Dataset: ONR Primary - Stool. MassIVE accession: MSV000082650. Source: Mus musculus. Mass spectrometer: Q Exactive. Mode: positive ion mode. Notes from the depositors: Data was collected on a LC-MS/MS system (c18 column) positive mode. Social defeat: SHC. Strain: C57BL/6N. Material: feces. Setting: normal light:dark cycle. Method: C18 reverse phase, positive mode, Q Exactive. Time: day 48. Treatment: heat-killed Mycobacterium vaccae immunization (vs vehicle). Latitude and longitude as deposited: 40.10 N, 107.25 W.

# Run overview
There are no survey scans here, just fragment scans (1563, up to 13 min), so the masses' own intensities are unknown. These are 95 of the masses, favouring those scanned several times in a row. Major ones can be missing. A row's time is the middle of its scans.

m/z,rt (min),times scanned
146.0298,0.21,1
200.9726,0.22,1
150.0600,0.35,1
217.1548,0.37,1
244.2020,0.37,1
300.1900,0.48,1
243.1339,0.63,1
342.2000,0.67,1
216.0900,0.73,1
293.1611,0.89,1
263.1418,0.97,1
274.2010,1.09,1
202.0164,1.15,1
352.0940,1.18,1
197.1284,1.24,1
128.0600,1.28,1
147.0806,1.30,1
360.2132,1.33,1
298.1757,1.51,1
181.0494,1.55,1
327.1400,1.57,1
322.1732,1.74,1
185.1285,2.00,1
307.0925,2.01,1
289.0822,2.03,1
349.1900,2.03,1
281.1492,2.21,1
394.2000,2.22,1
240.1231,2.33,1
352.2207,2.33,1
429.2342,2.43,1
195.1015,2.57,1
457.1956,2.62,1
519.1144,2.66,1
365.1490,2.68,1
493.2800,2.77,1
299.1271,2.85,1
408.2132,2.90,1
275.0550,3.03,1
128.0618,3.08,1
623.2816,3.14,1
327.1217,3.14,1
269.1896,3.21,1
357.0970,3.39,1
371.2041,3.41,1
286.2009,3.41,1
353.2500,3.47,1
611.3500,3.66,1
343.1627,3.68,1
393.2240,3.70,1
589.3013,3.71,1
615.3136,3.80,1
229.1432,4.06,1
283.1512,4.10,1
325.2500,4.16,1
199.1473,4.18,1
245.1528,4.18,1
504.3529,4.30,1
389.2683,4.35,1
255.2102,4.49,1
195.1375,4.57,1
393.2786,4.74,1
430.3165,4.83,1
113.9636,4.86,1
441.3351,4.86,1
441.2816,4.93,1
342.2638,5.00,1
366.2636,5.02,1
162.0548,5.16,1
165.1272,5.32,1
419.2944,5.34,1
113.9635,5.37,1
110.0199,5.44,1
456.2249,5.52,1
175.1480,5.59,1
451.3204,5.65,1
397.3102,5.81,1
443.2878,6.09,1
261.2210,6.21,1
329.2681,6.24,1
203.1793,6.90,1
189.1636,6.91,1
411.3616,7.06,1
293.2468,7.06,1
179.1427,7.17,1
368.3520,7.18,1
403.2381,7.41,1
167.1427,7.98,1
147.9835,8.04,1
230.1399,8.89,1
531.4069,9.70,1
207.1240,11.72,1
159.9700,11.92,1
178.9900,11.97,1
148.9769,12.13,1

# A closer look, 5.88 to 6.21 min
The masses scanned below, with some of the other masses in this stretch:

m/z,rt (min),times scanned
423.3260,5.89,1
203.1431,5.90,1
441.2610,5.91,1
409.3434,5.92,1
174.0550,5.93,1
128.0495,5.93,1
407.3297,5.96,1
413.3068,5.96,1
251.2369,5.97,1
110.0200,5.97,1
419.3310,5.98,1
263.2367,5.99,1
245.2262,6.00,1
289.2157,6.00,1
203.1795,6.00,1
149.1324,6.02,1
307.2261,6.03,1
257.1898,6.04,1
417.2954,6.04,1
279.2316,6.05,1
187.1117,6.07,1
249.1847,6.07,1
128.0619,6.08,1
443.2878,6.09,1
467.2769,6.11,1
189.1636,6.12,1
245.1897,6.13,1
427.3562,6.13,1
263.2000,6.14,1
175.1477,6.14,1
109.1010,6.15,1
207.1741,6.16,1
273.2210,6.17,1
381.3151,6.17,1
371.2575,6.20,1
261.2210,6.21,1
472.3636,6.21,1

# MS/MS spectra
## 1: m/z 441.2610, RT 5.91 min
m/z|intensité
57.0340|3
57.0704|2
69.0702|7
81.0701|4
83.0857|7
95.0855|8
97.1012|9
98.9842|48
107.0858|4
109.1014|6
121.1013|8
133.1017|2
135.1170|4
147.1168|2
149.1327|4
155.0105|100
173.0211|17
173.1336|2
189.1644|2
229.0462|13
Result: A weak lead: LPG O-14:1, C20H41O8P, [M+H]+.
Annotated peaks:
  229.0462: C6H14O7P+
  173.0211: C3H10O6P+
  155.0105: C3H8O5P+
  121.1013: C9H13+
  109.1014: C8H13+
  98.9842: H4O4P+
  97.1012: C7H13+
  95.0855: C7H11+
  83.0857: C6H11+
  69.0702: C5H9+

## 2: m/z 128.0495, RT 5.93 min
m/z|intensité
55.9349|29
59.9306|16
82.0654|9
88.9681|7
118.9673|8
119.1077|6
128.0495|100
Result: Best ion formula, uncertain: C9H6N+. Another ion of the same compound would help confirm this.

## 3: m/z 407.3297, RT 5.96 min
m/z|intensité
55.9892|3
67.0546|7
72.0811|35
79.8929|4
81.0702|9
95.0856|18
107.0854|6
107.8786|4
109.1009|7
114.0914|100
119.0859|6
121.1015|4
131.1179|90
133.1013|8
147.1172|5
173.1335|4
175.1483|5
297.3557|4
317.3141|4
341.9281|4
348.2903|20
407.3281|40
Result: Ion formula C29H43O+; adduct and structure open. This scan alone may not settle the call. Some main peaks are unassigned, so the spectrum may be mixed.

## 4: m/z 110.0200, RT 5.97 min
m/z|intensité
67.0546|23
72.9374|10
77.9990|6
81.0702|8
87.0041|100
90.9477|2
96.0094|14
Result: No confident match or formula.

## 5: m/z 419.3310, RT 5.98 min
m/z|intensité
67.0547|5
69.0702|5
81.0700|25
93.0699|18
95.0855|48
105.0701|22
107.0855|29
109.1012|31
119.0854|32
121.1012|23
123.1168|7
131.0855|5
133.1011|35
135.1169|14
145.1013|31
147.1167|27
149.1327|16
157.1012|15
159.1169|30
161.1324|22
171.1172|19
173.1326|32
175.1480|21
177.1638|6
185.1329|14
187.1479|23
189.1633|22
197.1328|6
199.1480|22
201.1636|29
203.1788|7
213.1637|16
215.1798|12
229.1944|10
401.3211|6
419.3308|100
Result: Best ion formula, uncertain: C30H43O+.
Annotated peaks:
  419.3308: C30H43O+ precursor
  401.3211: C30H41+
  229.1944: C17H25+
  215.1798: C16H23+
  213.1637: C16H21+
  203.1788: C15H23+
  201.1636: C15H21+
  199.1480: C15H19+
  197.1328: C15H17+
  189.1633: C14H21+
  187.1479: C14H19+
  185.1329: C14H17+
  177.1638: C13H21+
  175.1480: C13H19+
  173.1326: C13H17+
  171.1172: C13H15+
  161.1324: C12H17+
  159.1169: C12H15+
  157.1012: C12H13+
  149.1327: C11H17+
  147.1167: C11H15+
  145.1013: C11H13+
  135.1169: C10H15+
  133.1011: C10H13+
  131.0855: C10H11+
  123.1168: C9H15+
  121.1012: C9H13+
  119.0854: C9H11+
  109.1012: C8H13+
  107.0855: C8H11+
  105.0701: C8H9+
  95.0855: C7H11+
  93.0699: C7H9+
  81.0700: C6H9+
  69.0702: C5H9+
  67.0547: C5H7+

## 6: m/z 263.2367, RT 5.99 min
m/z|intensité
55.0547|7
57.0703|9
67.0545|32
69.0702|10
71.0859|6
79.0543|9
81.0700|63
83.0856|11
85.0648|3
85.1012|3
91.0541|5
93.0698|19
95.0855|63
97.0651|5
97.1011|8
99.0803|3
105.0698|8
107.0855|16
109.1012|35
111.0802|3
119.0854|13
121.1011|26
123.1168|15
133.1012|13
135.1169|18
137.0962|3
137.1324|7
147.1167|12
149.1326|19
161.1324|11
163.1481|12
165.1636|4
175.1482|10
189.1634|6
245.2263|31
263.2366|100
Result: Ion formula C18H31O+; adduct and structure open.
Annotated peaks:
  263.2366: C18H31O+ precursor
  245.2263: C18H29+
  189.1634: C14H21+
  175.1482: C13H19+
  165.1636: C12H21+
  163.1481: C12H19+
  161.1324: C12H17+
  149.1326: C11H17+
  147.1167: C11H15+
  137.1324: C10H17+
  137.0962: C9H13O+
  135.1169: C10H15+
  133.1012: C10H13+
  123.1168: C9H15+
  121.1011: C9H13+
  119.0854: C9H11+
  111.0802: C7H11O+
  109.1012: C8H13+
  107.0855: C8H11+
  105.0698: C8H9+
  99.0803: C6H11O+
  97.1011: C7H13+
  97.0651: C6H9O+
  95.0855: C7H11+
  93.0698: C7H9+
  91.0541: C7H7+
  85.1012: C6H13+
  85.0648: C5H9O+
  83.0856: C6H11+
  81.0700: C6H9+
  79.0543: C6H7+
  71.0859: C5H11+
  69.0702: C5H9+
  67.0545: C5H7+
  57.0703: C4H9+
  55.0547: C4H7+

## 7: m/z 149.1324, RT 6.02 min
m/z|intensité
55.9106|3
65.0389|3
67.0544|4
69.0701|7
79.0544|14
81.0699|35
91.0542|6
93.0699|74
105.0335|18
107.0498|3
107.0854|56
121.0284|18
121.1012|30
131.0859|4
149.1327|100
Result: Ion formula C11H17+; adduct and structure open.
Annotated peaks:
  149.1327: C11H17+ precursor
  121.1012: C9H13+
  107.0854: C8H11+
  93.0699: C7H9+
  91.0542: C7H7+
  81.0699: C6H9+
  79.0544: C6H7+
  69.0701: C5H9+
  67.0544: C5H7+

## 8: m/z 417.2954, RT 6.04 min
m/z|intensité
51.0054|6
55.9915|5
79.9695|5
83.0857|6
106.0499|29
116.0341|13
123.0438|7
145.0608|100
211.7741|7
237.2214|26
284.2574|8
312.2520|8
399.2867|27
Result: Ion C21H41N2O6+, likely [M+H]+ of C21H40N2O6; structure open.
Annotated peaks:
  399.2867: C21H39N2O5+
  312.2520: C18H34NO3+
  284.2574: C17H34NO2+
  237.2214: C16H29O+
  145.0608: C5H9N2O3+
  123.0438: C7H7O2+
  116.0341: C4H6NO3+
  106.0499: C3H8NO3+
  83.0857: C6H11+
Chance of each structure for C21H40N2O6 [M+H]+:
  CCCCCCCCCCCCCC(O)CC(=O)NCC(=O)NC(CO)C(=O)O (in silico), p=0.14
  CC(C)CCCCCCCCCCC(O)CC(=O)NCC(=O)NC(CO)C(=O)O (in silico), p=0.06
  other, p=0.80

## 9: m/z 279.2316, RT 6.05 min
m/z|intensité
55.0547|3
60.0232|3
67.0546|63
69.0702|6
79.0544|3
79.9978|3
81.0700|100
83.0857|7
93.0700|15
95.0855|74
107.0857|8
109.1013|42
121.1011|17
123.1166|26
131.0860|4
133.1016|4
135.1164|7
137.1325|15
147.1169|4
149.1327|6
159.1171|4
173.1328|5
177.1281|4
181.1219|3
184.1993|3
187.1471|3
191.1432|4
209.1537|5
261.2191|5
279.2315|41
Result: Ion formula C18H31O2+; adduct and structure open.
Annotated peaks:
  279.2315: C18H31O2+ precursor
  209.1537: C13H21O2+
  191.1432: C13H19O+
  177.1281: C12H17O+
  149.1327: C11H17+
  147.1169: C11H15+
  137.1325: C10H17+
  135.1164: C10H15+
  133.1016: C10H13+
  131.0860: C10H11+
  123.1166: C9H15+
  121.1011: C9H13+
  109.1013: C8H13+
  107.0857: C8H11+
  95.0855: C7H11+
  93.0700: C7H9+
  83.0857: C6H11+
  81.0700: C6H9+
  69.0702: C5H9+
  67.0546: C5H7+

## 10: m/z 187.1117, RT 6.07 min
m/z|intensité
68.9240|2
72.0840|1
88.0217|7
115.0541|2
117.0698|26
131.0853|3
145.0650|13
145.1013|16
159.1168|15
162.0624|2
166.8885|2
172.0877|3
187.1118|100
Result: Ion formula C13H15O+; adduct and structure open.
Annotated peaks:
  187.1118: C13H15O+ precursor
  172.0877: C12H12O+•
  159.1168: C12H15+
  145.1013: C11H13+
  145.0650: C10H9O+
  131.0853: C10H11+
  117.0698: C9H9+
  115.0541: C9H7+

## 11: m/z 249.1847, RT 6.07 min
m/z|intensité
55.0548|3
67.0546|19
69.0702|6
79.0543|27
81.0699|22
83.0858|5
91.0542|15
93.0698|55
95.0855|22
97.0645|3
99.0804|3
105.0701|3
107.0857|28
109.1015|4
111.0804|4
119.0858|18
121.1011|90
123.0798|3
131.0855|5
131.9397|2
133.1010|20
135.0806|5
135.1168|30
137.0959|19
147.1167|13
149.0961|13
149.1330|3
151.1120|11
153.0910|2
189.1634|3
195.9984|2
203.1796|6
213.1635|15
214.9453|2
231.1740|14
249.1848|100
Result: Ion formula C16H25O2+; adduct and structure open.
Annotated peaks:
  249.1848: C16H25O2+ precursor
  231.1740: C16H23O+
  213.1635: C16H21+
  203.1796: C15H23+
  151.1120: C10H15O+
  149.0961: C10H13O+
  147.1167: C11H15+
  137.0959: C9H13O+
  135.1168: C10H15+
  135.0806: C9H11O+
  133.1010: C10H13+
  131.0855: C10H11+
  121.1011: C9H13+
  119.0858: C9H11+
  111.0804: C7H11O+
  109.1015: C8H13+
  107.0857: C8H11+
  95.0855: C7H11+
  93.0698: C7H9+
  91.0542: C7H7+
  83.0858: C6H11+
  81.0699: C6H9+
  79.0543: C6H7+
  69.0702: C5H9+
  67.0546: C5H7+

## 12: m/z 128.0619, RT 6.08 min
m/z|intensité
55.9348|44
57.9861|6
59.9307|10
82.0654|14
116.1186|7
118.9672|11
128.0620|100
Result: Likely inorganic or metal-containing ion.

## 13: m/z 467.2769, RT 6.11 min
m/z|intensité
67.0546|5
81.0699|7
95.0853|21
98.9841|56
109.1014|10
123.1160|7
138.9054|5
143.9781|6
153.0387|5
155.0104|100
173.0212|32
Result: Ion formula C22H44O8P+; adduct and structure open.
Annotated peaks:
  173.0212: C3H10O6P+
  155.0104: C3H8O5P+
  123.1160: C9H15+
  109.1014: C8H13+
  98.9841: H4O4P+
  95.0853: C7H11+
  81.0699: C6H9+
  67.0546: C5H7+

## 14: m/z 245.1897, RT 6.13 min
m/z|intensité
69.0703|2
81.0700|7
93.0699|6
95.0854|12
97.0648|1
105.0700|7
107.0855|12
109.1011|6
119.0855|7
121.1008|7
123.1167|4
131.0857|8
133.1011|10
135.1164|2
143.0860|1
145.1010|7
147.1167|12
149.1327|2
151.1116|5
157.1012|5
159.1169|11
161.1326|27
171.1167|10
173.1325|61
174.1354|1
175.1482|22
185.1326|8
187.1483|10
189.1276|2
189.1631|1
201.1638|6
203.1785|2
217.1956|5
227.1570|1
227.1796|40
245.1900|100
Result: Ion formula C17H25O+; adduct and structure open.
Annotated peaks:
  245.1900: C17H25O+ precursor
  227.1796: C17H23+
  217.1956: C16H25+
  201.1638: C15H21+
  187.1483: C14H19+
  185.1326: C14H17+
  175.1482: C13H19+
  173.1325: C13H17+
  171.1167: C13H15+
  161.1326: C12H17+
  159.1169: C12H15+
  157.1012: C12H13+
  151.1116: C10H15O+
  147.1167: C11H15+
  145.1010: C11H13+
  133.1011: C10H13+
  131.0857: C10H11+
  123.1167: C9H15+
  121.1008: C9H13+
  119.0855: C9H11+
  109.1011: C8H13+
  107.0855: C8H11+
  105.0700: C8H9+
  95.0854: C7H11+
  93.0699: C7H9+
  81.0700: C6H9+

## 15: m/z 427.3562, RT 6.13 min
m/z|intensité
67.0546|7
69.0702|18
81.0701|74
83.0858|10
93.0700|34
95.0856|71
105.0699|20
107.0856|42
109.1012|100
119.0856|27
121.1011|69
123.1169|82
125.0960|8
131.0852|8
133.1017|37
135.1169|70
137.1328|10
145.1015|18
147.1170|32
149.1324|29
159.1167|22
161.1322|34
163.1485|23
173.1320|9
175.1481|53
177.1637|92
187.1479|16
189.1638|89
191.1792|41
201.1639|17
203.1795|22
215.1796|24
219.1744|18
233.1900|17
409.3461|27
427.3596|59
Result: Level 3: related to the [M+H-H2O]+ ion of Allobetulin, CC1(C)CCC23CCC4(C)C(CCC5C6(C)CCC(O)C(C)(C)C6CCC54C)C2C1OC3, with +O -CH2 (+1.9793 Da). That gives C29H47O2+. Treat the relationship as a lead only.
Annotated peaks:
  427.3596: C29H47O2+ precursor
  409.3461: C29H45O+
  233.1900: C16H25O+
  219.1744: C15H23O+
  215.1796: C16H23+
  203.1795: C15H23+
  201.1639: C15H21+
  191.1792: C14H23+
  189.1638: C14H21+
  187.1479: C14H19+
  177.1637: C13H21+
  175.1481: C13H19+
  173.1320: C13H17+
  163.1485: C12H19+
  161.1322: C12H17+
  159.1167: C12H15+
  149.1324: C11H17+
  147.1170: C11H15+
  145.1015: C11H13+
  137.1328: C10H17+
  135.1169: C10H15+
  133.1017: C10H13+
  131.0852: C10H11+
  125.0960: C8H13O+
  123.1169: C9H15+
  121.1011: C9H13+
  119.0856: C9H11+
  109.1012: C8H13+
  107.0856: C8H11+
  105.0699: C8H9+
  95.0856: C7H11+
  93.0700: C7H9+
  83.0858: C6H11+
  81.0701: C6H9+
  69.0702: C5H9+
  67.0546: C5H7+

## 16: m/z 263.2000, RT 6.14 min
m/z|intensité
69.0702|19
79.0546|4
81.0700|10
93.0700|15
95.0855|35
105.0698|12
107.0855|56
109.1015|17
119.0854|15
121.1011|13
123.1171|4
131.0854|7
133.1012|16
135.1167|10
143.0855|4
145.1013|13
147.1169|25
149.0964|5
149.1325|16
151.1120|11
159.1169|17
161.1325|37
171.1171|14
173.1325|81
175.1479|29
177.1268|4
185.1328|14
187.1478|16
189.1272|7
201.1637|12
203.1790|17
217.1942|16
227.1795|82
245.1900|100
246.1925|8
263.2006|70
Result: Ion formula C17H27O2+; adduct and structure open.
Annotated peaks:
  263.2006: C17H27O2+ precursor
  245.1900: C17H25O+
  227.1795: C17H23+
  217.1942: C16H25+
  203.1790: C15H23+
  201.1637: C15H21+
  189.1272: C13H17O+
  187.1478: C14H19+
  185.1328: C14H17+
  175.1479: C13H19+
  173.1325: C13H17+
  161.1325: C12H17+
  159.1169: C12H15+
  151.1120: C10H15O+
  149.1325: C11H17+
  149.0964: C10H13O+
  147.1169: C11H15+
  145.1013: C11H13+
  143.0855: C11H11+
  135.1167: C10H15+
  133.1012: C10H13+
  131.0854: C10H11+
  121.1011: C9H13+
  119.0854: C9H11+
  109.1015: C8H13+
  107.0855: C8H11+
  105.0698: C8H9+
  95.0855: C7H11+
  93.0700: C7H9+
  81.0700: C6H9+
  69.0702: C5H9+

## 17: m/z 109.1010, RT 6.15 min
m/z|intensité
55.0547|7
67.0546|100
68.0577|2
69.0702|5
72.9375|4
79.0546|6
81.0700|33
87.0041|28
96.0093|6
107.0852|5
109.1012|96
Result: Ion formula C8H13+; adduct and structure open.
Annotated peaks:
  109.1012: C8H13+ precursor
  81.0700: C6H9+
  79.0546: C6H7+
  69.0702: C5H9+
  67.0546: C5H7+
  55.0547: C4H7+

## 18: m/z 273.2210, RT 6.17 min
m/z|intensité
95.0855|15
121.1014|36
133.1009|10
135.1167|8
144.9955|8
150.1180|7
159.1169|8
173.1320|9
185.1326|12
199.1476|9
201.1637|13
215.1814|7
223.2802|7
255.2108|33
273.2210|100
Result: Ion formula C19H29O+; adduct and structure open.
Annotated peaks:
  273.2210: C19H29O+ precursor
  255.2108: C19H27+
  201.1637: C15H21+
  199.1476: C15H19+
  185.1326: C14H17+
  173.1320: C13H17+
  159.1169: C12H15+
  135.1167: C10H15+
  133.1009: C10H13+
  121.1014: C9H13+
  95.0855: C7H11+

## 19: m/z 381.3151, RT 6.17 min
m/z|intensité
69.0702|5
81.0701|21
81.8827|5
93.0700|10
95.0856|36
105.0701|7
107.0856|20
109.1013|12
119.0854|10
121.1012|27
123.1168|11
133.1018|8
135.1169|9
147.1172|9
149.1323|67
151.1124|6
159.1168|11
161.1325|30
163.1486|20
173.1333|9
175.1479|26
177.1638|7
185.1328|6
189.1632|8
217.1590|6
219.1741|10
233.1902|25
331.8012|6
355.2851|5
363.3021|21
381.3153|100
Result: Ion formula C27H41O+; adduct and structure open.
Annotated peaks:
  381.3153: C27H41O+ precursor
  233.1902: C16H25O+
  219.1741: C15H23O+
  217.1590: C15H21O+
  189.1632: C14H21+
  185.1328: C14H17+
  177.1638: C13H21+
  175.1479: C13H19+
  173.1333: C13H17+
  163.1486: C12H19+
  161.1325: C12H17+
  159.1168: C12H15+
  151.1124: C10H15O+
  149.1323: C11H17+
  147.1172: C11H15+
  135.1169: C10H15+
  133.1018: C10H13+
  123.1168: C9H15+
  121.1012: C9H13+
  119.0854: C9H11+
  109.1013: C8H13+
  107.0856: C8H11+
  105.0701: C8H9+
  95.0856: C7H11+
  93.0700: C7H9+
  81.0701: C6H9+
  69.0702: C5H9+

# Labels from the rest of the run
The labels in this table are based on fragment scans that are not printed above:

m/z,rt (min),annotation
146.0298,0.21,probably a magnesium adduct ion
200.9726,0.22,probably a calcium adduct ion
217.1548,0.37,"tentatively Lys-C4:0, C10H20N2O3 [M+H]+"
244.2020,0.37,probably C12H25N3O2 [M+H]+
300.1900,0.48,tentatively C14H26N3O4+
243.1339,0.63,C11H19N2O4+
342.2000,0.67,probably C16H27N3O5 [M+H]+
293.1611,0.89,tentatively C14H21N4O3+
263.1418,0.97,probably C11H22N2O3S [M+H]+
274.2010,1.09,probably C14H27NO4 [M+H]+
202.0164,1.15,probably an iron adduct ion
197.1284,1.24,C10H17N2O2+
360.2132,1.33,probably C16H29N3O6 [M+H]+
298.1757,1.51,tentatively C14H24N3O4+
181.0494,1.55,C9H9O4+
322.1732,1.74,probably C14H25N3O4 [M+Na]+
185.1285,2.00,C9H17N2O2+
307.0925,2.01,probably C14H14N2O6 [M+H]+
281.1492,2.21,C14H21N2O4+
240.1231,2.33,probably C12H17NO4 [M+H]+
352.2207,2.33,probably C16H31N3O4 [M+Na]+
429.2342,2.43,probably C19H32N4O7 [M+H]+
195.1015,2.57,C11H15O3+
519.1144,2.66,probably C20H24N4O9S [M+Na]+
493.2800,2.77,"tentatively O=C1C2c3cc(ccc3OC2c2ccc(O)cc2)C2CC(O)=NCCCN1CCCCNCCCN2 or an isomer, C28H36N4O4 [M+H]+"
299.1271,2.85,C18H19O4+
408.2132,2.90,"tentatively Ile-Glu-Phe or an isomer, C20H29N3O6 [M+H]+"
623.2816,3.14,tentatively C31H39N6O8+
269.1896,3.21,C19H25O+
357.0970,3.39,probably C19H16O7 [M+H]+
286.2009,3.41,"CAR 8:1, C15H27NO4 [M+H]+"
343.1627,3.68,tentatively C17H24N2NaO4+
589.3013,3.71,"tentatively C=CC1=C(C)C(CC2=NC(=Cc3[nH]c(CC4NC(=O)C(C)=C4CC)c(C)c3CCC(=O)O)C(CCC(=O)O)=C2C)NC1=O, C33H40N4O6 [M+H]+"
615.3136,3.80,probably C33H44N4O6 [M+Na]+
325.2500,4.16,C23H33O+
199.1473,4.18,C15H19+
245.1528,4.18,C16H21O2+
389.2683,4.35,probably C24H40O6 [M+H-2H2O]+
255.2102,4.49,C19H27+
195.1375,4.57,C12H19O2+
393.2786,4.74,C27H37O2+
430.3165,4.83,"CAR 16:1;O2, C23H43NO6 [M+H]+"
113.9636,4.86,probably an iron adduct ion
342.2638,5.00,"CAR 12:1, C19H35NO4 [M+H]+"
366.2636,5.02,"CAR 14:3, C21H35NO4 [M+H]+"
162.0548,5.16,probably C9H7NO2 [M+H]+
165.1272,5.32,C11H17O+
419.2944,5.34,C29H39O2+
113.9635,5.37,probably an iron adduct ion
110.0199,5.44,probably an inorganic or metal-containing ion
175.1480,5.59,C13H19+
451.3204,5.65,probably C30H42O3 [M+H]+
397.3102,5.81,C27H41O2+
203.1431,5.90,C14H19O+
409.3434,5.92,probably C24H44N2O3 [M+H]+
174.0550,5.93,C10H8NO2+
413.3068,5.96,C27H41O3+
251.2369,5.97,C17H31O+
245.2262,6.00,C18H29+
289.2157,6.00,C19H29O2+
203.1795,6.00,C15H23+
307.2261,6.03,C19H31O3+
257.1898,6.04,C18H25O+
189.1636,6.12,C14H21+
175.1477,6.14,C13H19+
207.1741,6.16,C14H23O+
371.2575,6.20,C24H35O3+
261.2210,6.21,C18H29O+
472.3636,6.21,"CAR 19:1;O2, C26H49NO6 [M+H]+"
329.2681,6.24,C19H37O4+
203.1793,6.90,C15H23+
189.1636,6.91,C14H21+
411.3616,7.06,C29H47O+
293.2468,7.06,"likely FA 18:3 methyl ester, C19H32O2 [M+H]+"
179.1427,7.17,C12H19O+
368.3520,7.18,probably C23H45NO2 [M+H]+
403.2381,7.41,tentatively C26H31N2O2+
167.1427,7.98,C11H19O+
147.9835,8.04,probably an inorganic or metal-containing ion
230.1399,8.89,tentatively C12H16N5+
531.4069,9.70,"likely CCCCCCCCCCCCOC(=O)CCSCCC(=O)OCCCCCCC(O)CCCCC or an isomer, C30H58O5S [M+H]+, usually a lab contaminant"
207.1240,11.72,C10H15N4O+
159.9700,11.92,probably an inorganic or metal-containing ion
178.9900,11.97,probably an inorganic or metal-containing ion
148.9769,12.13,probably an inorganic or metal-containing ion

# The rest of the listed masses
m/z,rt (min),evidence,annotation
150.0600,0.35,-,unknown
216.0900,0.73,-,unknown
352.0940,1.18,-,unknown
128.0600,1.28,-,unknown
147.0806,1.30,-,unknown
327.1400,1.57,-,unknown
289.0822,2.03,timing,probably [M+H-H2O]+ of the molecule that gives 307.0925 (C14H14N2O6)
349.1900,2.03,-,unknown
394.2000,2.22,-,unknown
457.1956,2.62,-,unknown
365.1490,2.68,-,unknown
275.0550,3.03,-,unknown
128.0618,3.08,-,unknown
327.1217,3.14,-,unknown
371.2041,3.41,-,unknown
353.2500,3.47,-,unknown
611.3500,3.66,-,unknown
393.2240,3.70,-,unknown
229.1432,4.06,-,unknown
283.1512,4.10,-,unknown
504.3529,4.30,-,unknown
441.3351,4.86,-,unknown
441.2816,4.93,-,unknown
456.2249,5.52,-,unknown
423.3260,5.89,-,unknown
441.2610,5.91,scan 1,"tentatively LPG O-14:1, C20H41O8P [M+H]+"
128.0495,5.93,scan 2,tentatively C9H6N+
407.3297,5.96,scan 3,probably C29H43O+ (the spectrum may be mixed)
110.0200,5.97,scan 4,unknown
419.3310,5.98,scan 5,tentatively C30H43O+
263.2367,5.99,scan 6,C18H31O+
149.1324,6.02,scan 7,C11H17+
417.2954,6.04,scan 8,probably C21H40N2O6 [M+H]+
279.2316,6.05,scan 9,C18H31O2+
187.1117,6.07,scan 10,C13H15O+
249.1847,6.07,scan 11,C16H25O2+
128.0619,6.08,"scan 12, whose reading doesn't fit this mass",unknown
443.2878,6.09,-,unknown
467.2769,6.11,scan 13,C22H44O8P+
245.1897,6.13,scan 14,C17H25O+
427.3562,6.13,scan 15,C29H47O2+
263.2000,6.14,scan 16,C17H27O2+
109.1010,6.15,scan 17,C8H13+
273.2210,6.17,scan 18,C19H29O+
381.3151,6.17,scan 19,C27H41O+

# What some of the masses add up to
- At 2.01 min, 2 masses probably come from one molecule, C14H14N2O6: 307.0925 [M+H]+ and 289.0822 [M+H-H2O]+.